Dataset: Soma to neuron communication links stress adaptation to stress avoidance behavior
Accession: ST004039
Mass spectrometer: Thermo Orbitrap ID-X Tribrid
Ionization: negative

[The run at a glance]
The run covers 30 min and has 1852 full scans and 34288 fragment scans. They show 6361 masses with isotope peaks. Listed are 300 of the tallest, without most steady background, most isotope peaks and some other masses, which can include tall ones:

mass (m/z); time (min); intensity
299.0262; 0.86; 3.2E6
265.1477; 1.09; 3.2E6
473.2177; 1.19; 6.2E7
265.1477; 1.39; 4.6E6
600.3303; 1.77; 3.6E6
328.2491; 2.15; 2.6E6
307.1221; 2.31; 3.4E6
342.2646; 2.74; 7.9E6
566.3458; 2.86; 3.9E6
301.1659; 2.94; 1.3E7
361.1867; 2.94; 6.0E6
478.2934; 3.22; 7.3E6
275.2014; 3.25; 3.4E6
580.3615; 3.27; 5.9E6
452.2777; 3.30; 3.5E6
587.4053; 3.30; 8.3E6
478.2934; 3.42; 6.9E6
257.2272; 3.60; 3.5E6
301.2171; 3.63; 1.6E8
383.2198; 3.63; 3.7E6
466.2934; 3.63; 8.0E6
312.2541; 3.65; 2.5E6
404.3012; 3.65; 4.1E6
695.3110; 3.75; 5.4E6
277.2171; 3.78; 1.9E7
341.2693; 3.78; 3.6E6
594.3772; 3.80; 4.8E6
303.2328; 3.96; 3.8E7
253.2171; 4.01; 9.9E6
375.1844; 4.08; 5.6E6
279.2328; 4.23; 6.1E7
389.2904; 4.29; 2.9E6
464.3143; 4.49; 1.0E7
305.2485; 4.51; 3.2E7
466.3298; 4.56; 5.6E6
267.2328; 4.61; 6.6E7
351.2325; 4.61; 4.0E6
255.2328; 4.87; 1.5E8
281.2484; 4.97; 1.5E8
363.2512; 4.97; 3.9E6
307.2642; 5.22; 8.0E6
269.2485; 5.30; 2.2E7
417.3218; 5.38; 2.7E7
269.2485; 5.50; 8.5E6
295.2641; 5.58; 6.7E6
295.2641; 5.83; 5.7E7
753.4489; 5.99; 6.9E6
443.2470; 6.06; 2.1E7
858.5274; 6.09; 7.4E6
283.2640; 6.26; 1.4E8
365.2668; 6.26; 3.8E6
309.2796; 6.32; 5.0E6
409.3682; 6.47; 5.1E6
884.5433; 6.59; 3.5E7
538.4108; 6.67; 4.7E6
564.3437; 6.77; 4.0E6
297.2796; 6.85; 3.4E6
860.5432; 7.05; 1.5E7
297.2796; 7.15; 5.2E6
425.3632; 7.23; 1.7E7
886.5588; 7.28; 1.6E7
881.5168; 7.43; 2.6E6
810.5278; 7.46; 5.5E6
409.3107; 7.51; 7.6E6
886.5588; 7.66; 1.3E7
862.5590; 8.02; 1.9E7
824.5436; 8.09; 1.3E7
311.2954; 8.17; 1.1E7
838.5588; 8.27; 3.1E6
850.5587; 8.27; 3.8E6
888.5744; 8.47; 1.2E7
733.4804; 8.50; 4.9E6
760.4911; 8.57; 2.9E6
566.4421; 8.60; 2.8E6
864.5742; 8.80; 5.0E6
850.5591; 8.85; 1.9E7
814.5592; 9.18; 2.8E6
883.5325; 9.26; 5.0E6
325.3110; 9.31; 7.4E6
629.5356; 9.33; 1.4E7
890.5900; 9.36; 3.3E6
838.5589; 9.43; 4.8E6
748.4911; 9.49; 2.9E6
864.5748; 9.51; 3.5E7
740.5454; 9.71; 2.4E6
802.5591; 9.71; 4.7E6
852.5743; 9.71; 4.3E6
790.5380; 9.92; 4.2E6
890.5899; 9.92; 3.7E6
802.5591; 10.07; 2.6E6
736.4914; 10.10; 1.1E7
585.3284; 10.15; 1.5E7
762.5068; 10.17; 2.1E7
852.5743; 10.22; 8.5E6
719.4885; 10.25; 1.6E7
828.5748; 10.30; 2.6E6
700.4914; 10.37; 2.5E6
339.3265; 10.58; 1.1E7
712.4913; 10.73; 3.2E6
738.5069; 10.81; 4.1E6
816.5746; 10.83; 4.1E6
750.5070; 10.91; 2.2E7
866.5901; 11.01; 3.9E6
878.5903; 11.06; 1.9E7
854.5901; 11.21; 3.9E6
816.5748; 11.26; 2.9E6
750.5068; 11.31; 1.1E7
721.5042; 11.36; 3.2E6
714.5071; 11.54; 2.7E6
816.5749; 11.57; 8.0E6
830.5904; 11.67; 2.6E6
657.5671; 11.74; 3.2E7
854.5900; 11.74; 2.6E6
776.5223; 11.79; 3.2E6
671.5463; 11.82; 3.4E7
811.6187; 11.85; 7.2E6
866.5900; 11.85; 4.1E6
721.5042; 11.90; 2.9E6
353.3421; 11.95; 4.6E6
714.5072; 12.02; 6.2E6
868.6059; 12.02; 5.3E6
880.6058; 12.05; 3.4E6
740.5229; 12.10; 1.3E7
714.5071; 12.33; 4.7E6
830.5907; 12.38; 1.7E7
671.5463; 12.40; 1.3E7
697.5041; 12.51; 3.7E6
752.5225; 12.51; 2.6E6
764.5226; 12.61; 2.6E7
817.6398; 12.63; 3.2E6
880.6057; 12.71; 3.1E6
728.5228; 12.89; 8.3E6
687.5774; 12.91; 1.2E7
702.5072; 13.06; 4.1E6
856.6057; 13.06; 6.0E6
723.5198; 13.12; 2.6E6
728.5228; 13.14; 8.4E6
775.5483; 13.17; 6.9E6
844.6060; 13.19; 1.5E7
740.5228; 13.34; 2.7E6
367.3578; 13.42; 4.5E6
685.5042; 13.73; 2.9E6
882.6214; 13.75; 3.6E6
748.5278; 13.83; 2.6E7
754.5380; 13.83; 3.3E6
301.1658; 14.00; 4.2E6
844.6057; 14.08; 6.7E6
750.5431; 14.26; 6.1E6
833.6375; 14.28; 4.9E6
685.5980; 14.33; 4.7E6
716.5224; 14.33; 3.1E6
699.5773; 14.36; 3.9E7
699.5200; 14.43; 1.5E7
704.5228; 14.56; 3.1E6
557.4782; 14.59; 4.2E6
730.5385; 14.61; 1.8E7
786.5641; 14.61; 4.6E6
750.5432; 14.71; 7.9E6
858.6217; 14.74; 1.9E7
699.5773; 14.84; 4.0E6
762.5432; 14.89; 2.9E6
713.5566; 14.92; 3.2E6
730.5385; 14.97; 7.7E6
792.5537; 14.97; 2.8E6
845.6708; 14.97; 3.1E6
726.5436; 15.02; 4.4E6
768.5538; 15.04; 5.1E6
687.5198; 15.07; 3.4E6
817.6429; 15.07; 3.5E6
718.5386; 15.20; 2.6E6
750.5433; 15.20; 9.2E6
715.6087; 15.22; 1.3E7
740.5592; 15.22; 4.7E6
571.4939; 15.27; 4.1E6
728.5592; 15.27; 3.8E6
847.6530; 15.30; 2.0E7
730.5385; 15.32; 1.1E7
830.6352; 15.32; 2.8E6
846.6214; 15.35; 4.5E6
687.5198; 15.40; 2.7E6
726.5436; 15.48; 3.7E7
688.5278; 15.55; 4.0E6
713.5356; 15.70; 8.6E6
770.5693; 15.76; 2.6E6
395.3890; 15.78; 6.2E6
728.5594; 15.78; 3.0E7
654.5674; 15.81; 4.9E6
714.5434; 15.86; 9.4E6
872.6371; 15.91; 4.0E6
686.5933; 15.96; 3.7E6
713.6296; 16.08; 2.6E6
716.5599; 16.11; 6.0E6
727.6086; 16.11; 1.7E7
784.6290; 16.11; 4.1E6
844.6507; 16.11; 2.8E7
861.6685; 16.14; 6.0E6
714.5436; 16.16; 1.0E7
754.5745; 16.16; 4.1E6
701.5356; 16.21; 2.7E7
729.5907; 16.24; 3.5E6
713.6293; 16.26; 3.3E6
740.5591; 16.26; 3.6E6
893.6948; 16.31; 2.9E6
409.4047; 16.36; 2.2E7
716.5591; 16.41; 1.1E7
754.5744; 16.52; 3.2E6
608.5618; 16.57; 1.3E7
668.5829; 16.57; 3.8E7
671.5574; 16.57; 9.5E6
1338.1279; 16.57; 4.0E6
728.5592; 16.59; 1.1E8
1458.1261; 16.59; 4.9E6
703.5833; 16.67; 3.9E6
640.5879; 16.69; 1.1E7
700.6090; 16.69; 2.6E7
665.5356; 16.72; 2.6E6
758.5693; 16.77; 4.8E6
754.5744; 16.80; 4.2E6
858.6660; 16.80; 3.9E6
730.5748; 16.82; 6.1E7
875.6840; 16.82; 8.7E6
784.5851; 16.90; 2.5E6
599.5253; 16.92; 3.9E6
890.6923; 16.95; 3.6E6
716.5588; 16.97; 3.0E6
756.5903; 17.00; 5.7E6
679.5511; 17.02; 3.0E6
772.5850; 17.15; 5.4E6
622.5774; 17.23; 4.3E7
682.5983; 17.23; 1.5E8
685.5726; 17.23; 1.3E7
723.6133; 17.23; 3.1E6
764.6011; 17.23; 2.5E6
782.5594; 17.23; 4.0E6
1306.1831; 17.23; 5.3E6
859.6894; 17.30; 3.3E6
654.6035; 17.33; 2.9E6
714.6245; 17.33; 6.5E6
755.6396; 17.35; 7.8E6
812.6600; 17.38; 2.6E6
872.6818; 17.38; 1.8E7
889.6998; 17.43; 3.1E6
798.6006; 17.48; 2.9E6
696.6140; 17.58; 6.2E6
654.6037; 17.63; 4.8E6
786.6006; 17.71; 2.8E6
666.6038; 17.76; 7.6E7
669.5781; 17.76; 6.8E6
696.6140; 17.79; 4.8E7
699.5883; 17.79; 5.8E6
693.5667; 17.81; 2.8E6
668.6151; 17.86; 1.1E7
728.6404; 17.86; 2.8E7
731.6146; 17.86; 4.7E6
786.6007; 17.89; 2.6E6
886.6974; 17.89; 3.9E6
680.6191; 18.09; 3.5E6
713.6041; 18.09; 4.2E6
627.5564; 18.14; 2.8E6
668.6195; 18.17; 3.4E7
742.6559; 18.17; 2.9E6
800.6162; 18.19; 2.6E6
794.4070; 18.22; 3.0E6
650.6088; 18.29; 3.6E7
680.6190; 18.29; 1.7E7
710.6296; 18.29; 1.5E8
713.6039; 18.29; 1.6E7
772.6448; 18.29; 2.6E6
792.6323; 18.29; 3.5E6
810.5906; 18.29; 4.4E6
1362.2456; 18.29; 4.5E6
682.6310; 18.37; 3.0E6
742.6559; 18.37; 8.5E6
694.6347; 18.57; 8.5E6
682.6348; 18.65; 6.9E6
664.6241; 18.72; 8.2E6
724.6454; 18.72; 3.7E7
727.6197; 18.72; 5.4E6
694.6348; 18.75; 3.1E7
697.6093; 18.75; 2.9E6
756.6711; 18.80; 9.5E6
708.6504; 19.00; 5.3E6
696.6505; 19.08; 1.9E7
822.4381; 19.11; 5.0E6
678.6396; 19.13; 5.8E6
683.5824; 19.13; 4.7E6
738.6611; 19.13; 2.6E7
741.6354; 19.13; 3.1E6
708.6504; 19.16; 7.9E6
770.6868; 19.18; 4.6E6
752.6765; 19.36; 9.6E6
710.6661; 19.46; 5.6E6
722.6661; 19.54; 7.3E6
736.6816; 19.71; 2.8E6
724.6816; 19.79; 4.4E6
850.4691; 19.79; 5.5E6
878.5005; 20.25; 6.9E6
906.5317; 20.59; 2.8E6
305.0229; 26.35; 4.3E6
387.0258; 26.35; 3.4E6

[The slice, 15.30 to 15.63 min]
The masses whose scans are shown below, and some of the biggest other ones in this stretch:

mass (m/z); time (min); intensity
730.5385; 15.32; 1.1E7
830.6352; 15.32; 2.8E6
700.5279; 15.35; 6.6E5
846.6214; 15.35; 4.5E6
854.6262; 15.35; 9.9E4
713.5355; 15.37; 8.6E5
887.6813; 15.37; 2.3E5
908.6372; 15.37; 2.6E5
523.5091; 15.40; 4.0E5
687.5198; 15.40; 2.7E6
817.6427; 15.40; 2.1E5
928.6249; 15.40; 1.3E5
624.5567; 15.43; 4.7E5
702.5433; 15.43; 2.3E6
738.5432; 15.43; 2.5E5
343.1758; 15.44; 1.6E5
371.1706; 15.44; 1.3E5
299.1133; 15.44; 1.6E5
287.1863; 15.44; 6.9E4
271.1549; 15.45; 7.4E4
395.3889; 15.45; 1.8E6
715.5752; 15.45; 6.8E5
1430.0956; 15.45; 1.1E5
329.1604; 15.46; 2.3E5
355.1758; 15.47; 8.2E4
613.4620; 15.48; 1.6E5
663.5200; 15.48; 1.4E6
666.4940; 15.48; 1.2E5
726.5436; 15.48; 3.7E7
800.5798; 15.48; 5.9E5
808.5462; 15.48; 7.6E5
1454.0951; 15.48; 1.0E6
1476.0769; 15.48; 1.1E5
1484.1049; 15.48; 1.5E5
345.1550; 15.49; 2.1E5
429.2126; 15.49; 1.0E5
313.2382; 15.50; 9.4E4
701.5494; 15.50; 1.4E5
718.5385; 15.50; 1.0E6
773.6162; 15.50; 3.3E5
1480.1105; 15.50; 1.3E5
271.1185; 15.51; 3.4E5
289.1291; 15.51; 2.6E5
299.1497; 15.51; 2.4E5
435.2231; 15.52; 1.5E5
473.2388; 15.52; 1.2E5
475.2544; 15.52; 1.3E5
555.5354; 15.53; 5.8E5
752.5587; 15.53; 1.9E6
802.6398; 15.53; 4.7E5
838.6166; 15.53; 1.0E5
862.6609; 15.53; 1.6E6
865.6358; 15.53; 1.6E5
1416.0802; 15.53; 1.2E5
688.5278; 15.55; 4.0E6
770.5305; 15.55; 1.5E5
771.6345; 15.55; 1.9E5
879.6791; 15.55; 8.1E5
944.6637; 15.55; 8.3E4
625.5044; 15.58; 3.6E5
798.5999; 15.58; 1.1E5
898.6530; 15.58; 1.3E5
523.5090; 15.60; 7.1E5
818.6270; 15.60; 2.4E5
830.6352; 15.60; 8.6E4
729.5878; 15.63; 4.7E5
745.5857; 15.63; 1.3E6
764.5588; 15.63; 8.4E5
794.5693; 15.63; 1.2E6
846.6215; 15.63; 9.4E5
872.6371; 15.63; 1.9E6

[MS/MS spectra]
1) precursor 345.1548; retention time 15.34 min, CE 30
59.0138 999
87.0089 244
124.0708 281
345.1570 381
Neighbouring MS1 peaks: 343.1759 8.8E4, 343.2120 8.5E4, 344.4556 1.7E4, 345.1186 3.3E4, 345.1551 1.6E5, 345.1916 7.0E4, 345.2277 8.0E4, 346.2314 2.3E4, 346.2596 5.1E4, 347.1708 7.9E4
Best ion formula, uncertain: C16H25O8-. The spectrum may be mixed.
Assigned peaks: 59.0138 C2H3O2-; 87.0089 C3H3O3-; 345.1570 C16H25O8- (precursor)

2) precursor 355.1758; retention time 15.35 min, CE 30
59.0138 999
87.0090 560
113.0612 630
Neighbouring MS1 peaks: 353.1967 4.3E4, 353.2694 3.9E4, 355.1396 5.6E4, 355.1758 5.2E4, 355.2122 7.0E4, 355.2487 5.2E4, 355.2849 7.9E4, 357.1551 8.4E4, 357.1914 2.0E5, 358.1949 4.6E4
Best ion formula, uncertain: C18H27O7-. The spectrum may be mixed.
Assigned peaks: 59.0138 C2H3O2-; 87.0090 C3H3O3-; 113.0612 C6H9O2-

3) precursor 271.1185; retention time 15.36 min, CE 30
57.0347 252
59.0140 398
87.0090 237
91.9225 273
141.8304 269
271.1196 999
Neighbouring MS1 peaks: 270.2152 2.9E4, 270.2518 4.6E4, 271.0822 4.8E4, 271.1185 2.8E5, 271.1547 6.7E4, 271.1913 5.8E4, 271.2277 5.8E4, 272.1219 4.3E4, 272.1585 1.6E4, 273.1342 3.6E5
Ion formula C13H19O6-; adduct and structure open. This scan alone may not settle the call.
Assigned peaks: 57.0347 C3H5O-; 59.0140 C2H3O2-; 87.0090 C3H3O3-; 271.1196 C13H19O6- (precursor)

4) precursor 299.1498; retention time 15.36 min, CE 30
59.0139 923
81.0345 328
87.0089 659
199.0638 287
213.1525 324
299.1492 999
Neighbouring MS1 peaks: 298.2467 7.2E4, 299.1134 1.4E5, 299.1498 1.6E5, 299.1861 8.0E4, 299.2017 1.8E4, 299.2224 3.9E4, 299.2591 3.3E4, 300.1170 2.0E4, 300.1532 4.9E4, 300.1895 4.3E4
Ion formula C15H23O6-; adduct and structure open. This scan alone may not settle the call. The spectrum may be mixed.
Assigned peaks: 59.0139 C2H3O2-; 81.0345 C5H5O-; 87.0089 C3H3O3-; 299.1492 C15H23O6- (precursor)

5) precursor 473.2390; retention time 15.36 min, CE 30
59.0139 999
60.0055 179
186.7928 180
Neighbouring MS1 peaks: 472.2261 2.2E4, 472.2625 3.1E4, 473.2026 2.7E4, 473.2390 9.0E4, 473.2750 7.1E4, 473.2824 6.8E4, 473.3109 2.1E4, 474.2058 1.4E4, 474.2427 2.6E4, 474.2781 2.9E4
Best ion formula, uncertain: C23H37O10-. This scan alone may not settle the call. The spectrum may be mixed.
Assigned peaks: 59.0139 C2H3O2-

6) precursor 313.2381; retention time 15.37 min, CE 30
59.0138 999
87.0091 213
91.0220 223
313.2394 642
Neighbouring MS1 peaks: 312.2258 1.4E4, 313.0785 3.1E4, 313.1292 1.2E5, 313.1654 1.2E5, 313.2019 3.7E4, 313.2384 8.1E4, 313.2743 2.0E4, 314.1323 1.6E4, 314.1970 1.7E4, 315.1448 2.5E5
Best ion formula, uncertain: C18H33O4-. The spectrum may be mixed.
Assigned peaks: 59.0138 C2H3O2-; 87.0091 C3H3O3-; 313.2394 C18H33O4- (precursor)

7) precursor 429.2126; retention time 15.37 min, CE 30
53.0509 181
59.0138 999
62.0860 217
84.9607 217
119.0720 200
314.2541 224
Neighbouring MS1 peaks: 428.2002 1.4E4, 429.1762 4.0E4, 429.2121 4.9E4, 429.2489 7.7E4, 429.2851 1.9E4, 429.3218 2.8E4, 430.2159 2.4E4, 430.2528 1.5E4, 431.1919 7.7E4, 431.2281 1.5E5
Ion formula C21H33O9-; adduct and structure open. This scan alone may not settle the call. The spectrum may be mixed.
Assigned peaks: 59.0138 C2H3O2-; 119.0720 C5H11O3-

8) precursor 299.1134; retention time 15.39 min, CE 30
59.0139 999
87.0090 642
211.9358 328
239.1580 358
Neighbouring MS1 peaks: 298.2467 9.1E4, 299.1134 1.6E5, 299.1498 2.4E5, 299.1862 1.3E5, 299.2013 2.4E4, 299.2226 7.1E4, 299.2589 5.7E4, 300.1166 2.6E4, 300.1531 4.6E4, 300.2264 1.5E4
Best ion formula, uncertain: C14H19O7-. The spectrum may be mixed.
Assigned peaks: 59.0139 C2H3O2-; 87.0090 C3H3O3-

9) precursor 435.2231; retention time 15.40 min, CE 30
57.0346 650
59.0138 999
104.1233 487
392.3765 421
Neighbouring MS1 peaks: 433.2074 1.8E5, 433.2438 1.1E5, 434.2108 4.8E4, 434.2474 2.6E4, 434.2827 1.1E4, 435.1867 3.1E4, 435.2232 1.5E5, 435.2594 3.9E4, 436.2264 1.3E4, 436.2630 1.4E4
Ion formula C20H35O10-; adduct and structure open. This scan alone may not settle the call.
Assigned peaks: 57.0346 C3H5O-; 59.0138 C2H3O2-

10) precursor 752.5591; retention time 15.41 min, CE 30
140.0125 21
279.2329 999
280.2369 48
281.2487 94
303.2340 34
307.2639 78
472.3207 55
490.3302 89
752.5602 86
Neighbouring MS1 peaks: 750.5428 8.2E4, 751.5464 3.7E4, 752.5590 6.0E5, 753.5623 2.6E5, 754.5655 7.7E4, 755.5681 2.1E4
Tentatively the lipid PE O-38:4 (C43H80NO7P, [M-H]-).
Assigned peaks: 279.2329 C18H31O2-; 281.2487 C18H33O2-; 307.2639 C20H35O2-; 472.3207 C25H47NO5P-; 490.3302 C25H49NO6P-; 752.5602 C43H79NO7P- (precursor)

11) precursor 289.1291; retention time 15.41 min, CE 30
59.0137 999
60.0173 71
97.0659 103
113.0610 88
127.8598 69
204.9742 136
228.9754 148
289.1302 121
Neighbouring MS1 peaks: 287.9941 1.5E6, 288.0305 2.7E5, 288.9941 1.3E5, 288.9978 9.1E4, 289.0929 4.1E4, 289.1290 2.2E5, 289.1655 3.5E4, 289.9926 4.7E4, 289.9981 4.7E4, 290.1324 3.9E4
Ion formula C13H21O7-; adduct and structure open. This scan alone may not settle the call. The spectrum may be mixed.
Assigned peaks: 59.0137 C2H3O2-; 97.0659 C6H9O-; 113.0610 C6H9O2-; 289.1302 C13H21O7- (precursor)

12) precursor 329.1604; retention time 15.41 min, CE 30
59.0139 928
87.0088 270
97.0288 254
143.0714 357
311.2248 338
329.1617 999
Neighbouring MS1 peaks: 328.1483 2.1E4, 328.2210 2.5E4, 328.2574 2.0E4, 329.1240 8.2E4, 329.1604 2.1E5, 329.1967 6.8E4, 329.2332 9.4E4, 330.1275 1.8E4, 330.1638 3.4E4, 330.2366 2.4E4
Best ion formula, uncertain: C16H25O7-. The spectrum may be mixed.
Assigned peaks: 59.0139 C2H3O2-; 87.0088 C3H3O3-; 97.0288 C5H5O2-; 143.0714 C7H11O3-; 329.1617 C16H25O7- (precursor)

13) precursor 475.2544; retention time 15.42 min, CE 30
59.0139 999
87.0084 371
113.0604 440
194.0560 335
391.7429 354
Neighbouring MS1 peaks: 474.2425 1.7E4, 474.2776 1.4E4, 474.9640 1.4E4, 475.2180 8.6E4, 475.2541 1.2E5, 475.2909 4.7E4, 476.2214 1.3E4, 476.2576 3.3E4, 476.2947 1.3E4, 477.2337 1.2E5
Ion formula C23H39O10-; adduct and structure open. This scan alone may not settle the call. The spectrum may be mixed.
Assigned peaks: 59.0139 C2H3O2-; 87.0084 C3H3O3-; 113.0604 C6H9O2-

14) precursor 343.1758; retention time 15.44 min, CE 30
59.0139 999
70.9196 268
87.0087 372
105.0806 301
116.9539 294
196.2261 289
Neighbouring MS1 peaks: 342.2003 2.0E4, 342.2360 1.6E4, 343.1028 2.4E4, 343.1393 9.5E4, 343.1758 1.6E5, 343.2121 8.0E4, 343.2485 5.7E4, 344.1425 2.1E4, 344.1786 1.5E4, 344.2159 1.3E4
Best ion formula, uncertain: C17H27O7-. The spectrum may be mixed.
Assigned peaks: 59.0139 C2H3O2-; 87.0087 C3H3O3-

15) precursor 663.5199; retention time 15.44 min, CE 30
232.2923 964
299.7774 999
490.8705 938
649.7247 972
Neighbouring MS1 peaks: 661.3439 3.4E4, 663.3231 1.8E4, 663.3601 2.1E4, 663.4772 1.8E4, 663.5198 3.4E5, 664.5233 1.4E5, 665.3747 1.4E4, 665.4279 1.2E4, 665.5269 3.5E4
Reads as inorganic or metal-containing ion.

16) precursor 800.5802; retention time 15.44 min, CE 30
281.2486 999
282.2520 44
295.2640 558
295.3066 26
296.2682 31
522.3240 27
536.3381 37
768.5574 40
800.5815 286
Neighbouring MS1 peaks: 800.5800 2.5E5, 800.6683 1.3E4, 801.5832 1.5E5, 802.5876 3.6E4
Likely formula C44H84NO9P ([M-H]-, ion C44H83NO9P-). Class: Glycerophospholipids.
Assigned peaks: 281.2486 C18H33O2-; 295.2640 C19H35O2-; 800.5815 C44H83NO9P- (precursor)

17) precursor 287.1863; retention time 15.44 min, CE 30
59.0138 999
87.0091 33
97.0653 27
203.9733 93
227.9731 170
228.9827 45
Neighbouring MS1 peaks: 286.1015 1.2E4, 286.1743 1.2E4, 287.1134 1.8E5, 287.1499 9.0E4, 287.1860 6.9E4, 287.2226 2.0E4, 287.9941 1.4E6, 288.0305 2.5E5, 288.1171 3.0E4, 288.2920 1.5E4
Best ion formula, uncertain: C15H27O5-. This ion alone may not settle the call. The spectrum may be mixed.
Assigned peaks: 59.0138 C2H3O2-

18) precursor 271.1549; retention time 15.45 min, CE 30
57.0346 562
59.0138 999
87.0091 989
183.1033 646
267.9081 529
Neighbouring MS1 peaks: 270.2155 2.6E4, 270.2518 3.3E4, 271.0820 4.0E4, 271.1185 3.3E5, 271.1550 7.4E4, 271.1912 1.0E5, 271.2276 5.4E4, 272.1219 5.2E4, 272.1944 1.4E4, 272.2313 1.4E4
Best ion formula, uncertain: C14H23O5-. The spectrum may be mixed.
Assigned peaks: 57.0346 C3H5O-; 59.0138 C2H3O2-; 87.0091 C3H3O3-; 183.1033 C10H15O3- loss of C4H8O2

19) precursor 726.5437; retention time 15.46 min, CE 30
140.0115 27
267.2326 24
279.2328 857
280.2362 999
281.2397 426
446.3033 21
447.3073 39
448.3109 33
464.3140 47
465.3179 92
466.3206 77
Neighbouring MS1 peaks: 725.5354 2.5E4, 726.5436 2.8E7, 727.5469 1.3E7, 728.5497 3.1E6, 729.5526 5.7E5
Ion formula C41H77NO7P-; adduct and structure open. Class: Glycerophospholipids.
Assigned peaks: 279.2328 C18H31O2-; 464.3140 C23H47NO6P-

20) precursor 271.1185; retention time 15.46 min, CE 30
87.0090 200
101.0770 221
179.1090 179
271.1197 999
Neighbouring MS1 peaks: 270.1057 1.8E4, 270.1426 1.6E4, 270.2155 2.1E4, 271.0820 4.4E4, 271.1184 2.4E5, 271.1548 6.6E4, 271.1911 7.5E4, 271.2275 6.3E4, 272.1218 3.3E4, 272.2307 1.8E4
Ion formula C13H19O6-; adduct and structure open. This scan alone may not settle the call. The spectrum may be mixed.

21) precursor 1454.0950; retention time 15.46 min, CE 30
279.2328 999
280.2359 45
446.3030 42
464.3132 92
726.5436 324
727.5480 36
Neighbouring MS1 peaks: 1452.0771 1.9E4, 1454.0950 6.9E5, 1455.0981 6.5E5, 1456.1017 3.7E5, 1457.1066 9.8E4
Elutes with scan 19, and together they fit one molecule, C41H78NO7P, as [M-H]- there and [2M-H]- here. The ion is then C82H155N2O14P2-.
Assigned peaks: 279.2328 C18H31O2-; 446.3030 C23H45NO5P-; 464.3132 C23H47NO6P-

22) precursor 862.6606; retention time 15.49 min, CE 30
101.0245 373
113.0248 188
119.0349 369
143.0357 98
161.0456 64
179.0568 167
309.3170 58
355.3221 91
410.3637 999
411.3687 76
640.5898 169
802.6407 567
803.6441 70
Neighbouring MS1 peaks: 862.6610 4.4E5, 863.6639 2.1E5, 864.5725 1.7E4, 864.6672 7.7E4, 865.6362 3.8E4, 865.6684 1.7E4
Likely formula C45H89NO10 ([M+CH3COO]-, ion C47H92NO12-). Class: Fatty Acyls.
Assigned peaks: 101.0245 C4H5O3-; 113.0248 C5H5O3-; 119.0349 C4H7O4-; 143.0357 C6H7O4-; 161.0456 C6H9O5-; 179.0568 C6H11O6-; 309.3170 C21H41O-; 355.3221 C22H43O3-; 410.3637 C25H48NO3-; 640.5898 C39H78NO5-; 802.6407 C45H88NO10- loss of C2H4O2

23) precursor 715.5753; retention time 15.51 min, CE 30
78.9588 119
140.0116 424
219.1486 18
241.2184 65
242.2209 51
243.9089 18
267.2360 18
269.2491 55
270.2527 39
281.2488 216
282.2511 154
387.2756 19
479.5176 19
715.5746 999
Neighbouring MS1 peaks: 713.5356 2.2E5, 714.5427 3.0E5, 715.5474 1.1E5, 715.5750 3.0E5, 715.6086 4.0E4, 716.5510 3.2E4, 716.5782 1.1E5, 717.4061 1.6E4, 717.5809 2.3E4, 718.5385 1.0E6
Probably PE-Cer 38:1;O2, C40H81N2O6P, as [M-H]-.
Assigned peaks: 78.9588 O3P-; 140.0116 C2H7NO4P-; 269.2491 C17H33O2-; 281.2488 C18H33O2-; 715.5746 C40H80N2O6P- (precursor)

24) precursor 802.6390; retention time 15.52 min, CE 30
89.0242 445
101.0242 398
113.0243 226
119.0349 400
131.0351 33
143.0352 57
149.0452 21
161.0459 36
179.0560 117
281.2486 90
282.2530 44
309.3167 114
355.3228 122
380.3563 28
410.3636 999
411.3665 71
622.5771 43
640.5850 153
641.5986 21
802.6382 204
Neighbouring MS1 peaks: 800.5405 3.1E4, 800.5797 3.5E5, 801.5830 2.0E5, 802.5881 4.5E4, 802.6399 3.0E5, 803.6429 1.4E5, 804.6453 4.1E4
Appears at about the same time as scan 22, and the two masses fit one molecule, C45H89NO10, as [M+CH3COO]- there and [M-H]- here. [M-H]- of HexCer 39:0;O4, C45H89NO10.
Assigned peaks: 89.0242 C3H5O3-; 101.0242 C4H5O3-; 113.0243 C5H5O3-; 119.0349 C4H7O4-; 143.0352 C6H7O4-; 179.0560 C6H11O6-; 281.2486 C18H33O2-; 309.3167 C21H41O-; 410.3636 C25H48NO3-; 622.5771 C39H76NO4-; 802.6382 C45H88NO10- (precursor)

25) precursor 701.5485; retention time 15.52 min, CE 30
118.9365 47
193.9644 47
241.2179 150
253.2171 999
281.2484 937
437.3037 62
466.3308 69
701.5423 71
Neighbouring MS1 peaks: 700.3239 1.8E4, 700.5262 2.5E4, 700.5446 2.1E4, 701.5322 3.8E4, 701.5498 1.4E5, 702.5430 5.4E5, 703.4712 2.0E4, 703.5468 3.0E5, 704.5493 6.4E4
C40H78O7P- fits the precursor's mass; [M-H]- of C40H79O7P. Structure not assigned.
Assigned peaks: 241.2179 C15H29O2-; 253.2171 C16H29O2-; 281.2484 C18H33O2-; 437.3037 C22H46O6P-; 701.5423 C40H78O7P- (precursor)

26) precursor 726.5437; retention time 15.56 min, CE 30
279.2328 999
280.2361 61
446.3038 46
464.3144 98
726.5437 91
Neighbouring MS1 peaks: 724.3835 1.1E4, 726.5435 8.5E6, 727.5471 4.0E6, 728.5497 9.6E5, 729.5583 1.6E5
Likely formula C41H78NO7P ([M-H]-, ion C41H77NO7P-). Class: Glycerophospholipids.
Assigned peaks: 279.2328 C18H31O2-; 446.3038 C23H45NO5P-; 464.3144 C23H47NO6P-; 726.5437 C41H77NO7P- (precursor)

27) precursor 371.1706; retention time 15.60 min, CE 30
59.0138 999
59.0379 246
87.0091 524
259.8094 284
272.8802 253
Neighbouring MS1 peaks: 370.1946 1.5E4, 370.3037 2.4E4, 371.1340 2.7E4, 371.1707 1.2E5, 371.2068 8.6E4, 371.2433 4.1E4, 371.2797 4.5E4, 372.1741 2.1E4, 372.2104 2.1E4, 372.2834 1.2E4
Ion formula C18H27O8-; adduct and structure open.
Assigned peaks: 59.0138 C2H3O2-; 87.0091 C3H3O3-

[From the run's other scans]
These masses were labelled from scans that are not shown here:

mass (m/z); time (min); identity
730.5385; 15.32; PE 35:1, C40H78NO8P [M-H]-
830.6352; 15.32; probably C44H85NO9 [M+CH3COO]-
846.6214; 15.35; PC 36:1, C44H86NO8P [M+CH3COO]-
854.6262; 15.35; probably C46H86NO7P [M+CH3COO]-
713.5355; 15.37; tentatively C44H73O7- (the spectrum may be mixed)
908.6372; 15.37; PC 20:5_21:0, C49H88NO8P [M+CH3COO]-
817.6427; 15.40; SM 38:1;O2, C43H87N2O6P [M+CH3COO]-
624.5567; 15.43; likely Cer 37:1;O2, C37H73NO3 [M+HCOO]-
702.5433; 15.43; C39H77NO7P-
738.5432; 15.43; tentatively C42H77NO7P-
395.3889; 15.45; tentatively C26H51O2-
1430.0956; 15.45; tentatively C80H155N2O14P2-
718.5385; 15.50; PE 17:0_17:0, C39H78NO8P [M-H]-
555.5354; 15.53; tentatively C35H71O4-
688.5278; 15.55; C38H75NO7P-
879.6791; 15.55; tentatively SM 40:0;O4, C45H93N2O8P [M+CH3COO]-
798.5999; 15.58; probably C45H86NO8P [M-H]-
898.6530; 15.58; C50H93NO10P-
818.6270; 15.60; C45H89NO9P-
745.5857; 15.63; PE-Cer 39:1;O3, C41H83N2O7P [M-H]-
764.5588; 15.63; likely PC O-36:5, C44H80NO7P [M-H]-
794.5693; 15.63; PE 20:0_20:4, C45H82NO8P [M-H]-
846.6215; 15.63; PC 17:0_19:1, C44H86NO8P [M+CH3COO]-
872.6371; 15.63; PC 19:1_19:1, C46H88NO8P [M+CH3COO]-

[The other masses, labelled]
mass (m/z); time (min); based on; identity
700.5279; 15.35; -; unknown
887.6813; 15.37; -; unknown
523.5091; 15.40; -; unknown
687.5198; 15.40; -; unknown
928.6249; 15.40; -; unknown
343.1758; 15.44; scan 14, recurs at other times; tentatively C17H27O7- (the spectrum may be mixed) (perhaps background, or a peak's tail)
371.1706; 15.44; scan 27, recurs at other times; C18H27O8- (perhaps background, or a peak's tail)
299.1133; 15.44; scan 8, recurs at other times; tentatively C14H19O7- (the spectrum may be mixed) (perhaps background, or a peak's tail)
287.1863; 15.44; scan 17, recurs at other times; tentatively C15H27O5- (the spectrum may be mixed) (perhaps background, or a peak's tail)
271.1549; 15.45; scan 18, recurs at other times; tentatively C14H23O5- (the spectrum may be mixed) (perhaps background, or a peak's tail)
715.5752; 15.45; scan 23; likely PE-Cer 38:1;O2, C40H81N2O6P [M-H]-
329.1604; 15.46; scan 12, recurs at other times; tentatively C16H25O7- (the spectrum may be mixed) (perhaps background, or a peak's tail)
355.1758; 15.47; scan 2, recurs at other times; tentatively C18H27O7- (the spectrum may be mixed) (perhaps background, or a peak's tail)
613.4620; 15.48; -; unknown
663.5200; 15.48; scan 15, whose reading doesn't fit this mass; unknown
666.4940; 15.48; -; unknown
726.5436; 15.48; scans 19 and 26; probably C41H78NO7P [M-H]-
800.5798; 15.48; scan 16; probably C44H84NO9P [M-H]-
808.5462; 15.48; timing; probably [M-H+CH3COONa]- of the molecule that gives 726.5436 (C41H78NO7P)
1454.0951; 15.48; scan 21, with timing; probably [2M-H]- of the molecule that gives 726.5436 (C41H78NO7P)
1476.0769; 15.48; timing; probably [2M+Na-2H]- of the molecule that gives 726.5436 (C41H78NO7P)
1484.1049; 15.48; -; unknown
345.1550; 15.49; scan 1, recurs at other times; tentatively C16H25O8- (the spectrum may be mixed) (perhaps background, or a peak's tail)
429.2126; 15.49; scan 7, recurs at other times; probably C21H33O9- (the spectrum may be mixed) (perhaps background, or a peak's tail)
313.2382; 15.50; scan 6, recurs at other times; tentatively C18H33O4- (the spectrum may be mixed) (perhaps background, or a peak's tail)
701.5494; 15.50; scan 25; probably C40H79O7P [M-H]-
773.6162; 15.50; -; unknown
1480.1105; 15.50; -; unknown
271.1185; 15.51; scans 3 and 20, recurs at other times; probably C13H19O6- (perhaps background, or a peak's tail)
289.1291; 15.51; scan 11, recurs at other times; probably C13H21O7- (the spectrum may be mixed) (perhaps background, or a peak's tail)
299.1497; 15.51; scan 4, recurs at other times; probably C15H23O6- (the spectrum may be mixed) (perhaps background, or a peak's tail)
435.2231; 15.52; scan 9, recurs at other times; probably C20H35O10- (perhaps background, or a peak's tail)
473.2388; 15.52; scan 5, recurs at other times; tentatively C23H37O10- (the spectrum may be mixed) (perhaps background, or a peak's tail)
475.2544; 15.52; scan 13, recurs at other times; probably C23H39O10- (the spectrum may be mixed) (perhaps background, or a peak's tail)
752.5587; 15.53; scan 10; tentatively PE O-38:4, C43H80NO7P [M-H]-
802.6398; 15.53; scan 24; HexCer 39:0;O4, C45H89NO10 [M-H]-
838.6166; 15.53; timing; probably [M+Cl]- of the molecule that gives 802.6398 (HexCer 39:0;O4)
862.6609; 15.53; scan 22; probably C45H89NO10 [M+CH3COO]-
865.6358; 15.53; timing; probably [M+NO3]- of the molecule that gives 802.6398 (HexCer 39:0;O4)
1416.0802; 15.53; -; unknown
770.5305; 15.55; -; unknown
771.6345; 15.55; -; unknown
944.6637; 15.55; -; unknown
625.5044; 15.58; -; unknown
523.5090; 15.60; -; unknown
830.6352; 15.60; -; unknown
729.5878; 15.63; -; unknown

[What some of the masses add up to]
- At 15.48 min, 4 masses probably come from one molecule, C41H78NO7P: 726.5436 [M-H]-, 808.5462 [M-H+CH3COONa]-, 1454.0951 [2M-H]- and 1476.0769 [2M+Na-2H]-.
- At 15.53 min, 3 masses probably come from one molecule, HexCer 39:0;O4 (C45H89NO10): 802.6398 [M-H]-, 838.6166 [M+Cl]- and 865.6358 [M+NO3]-.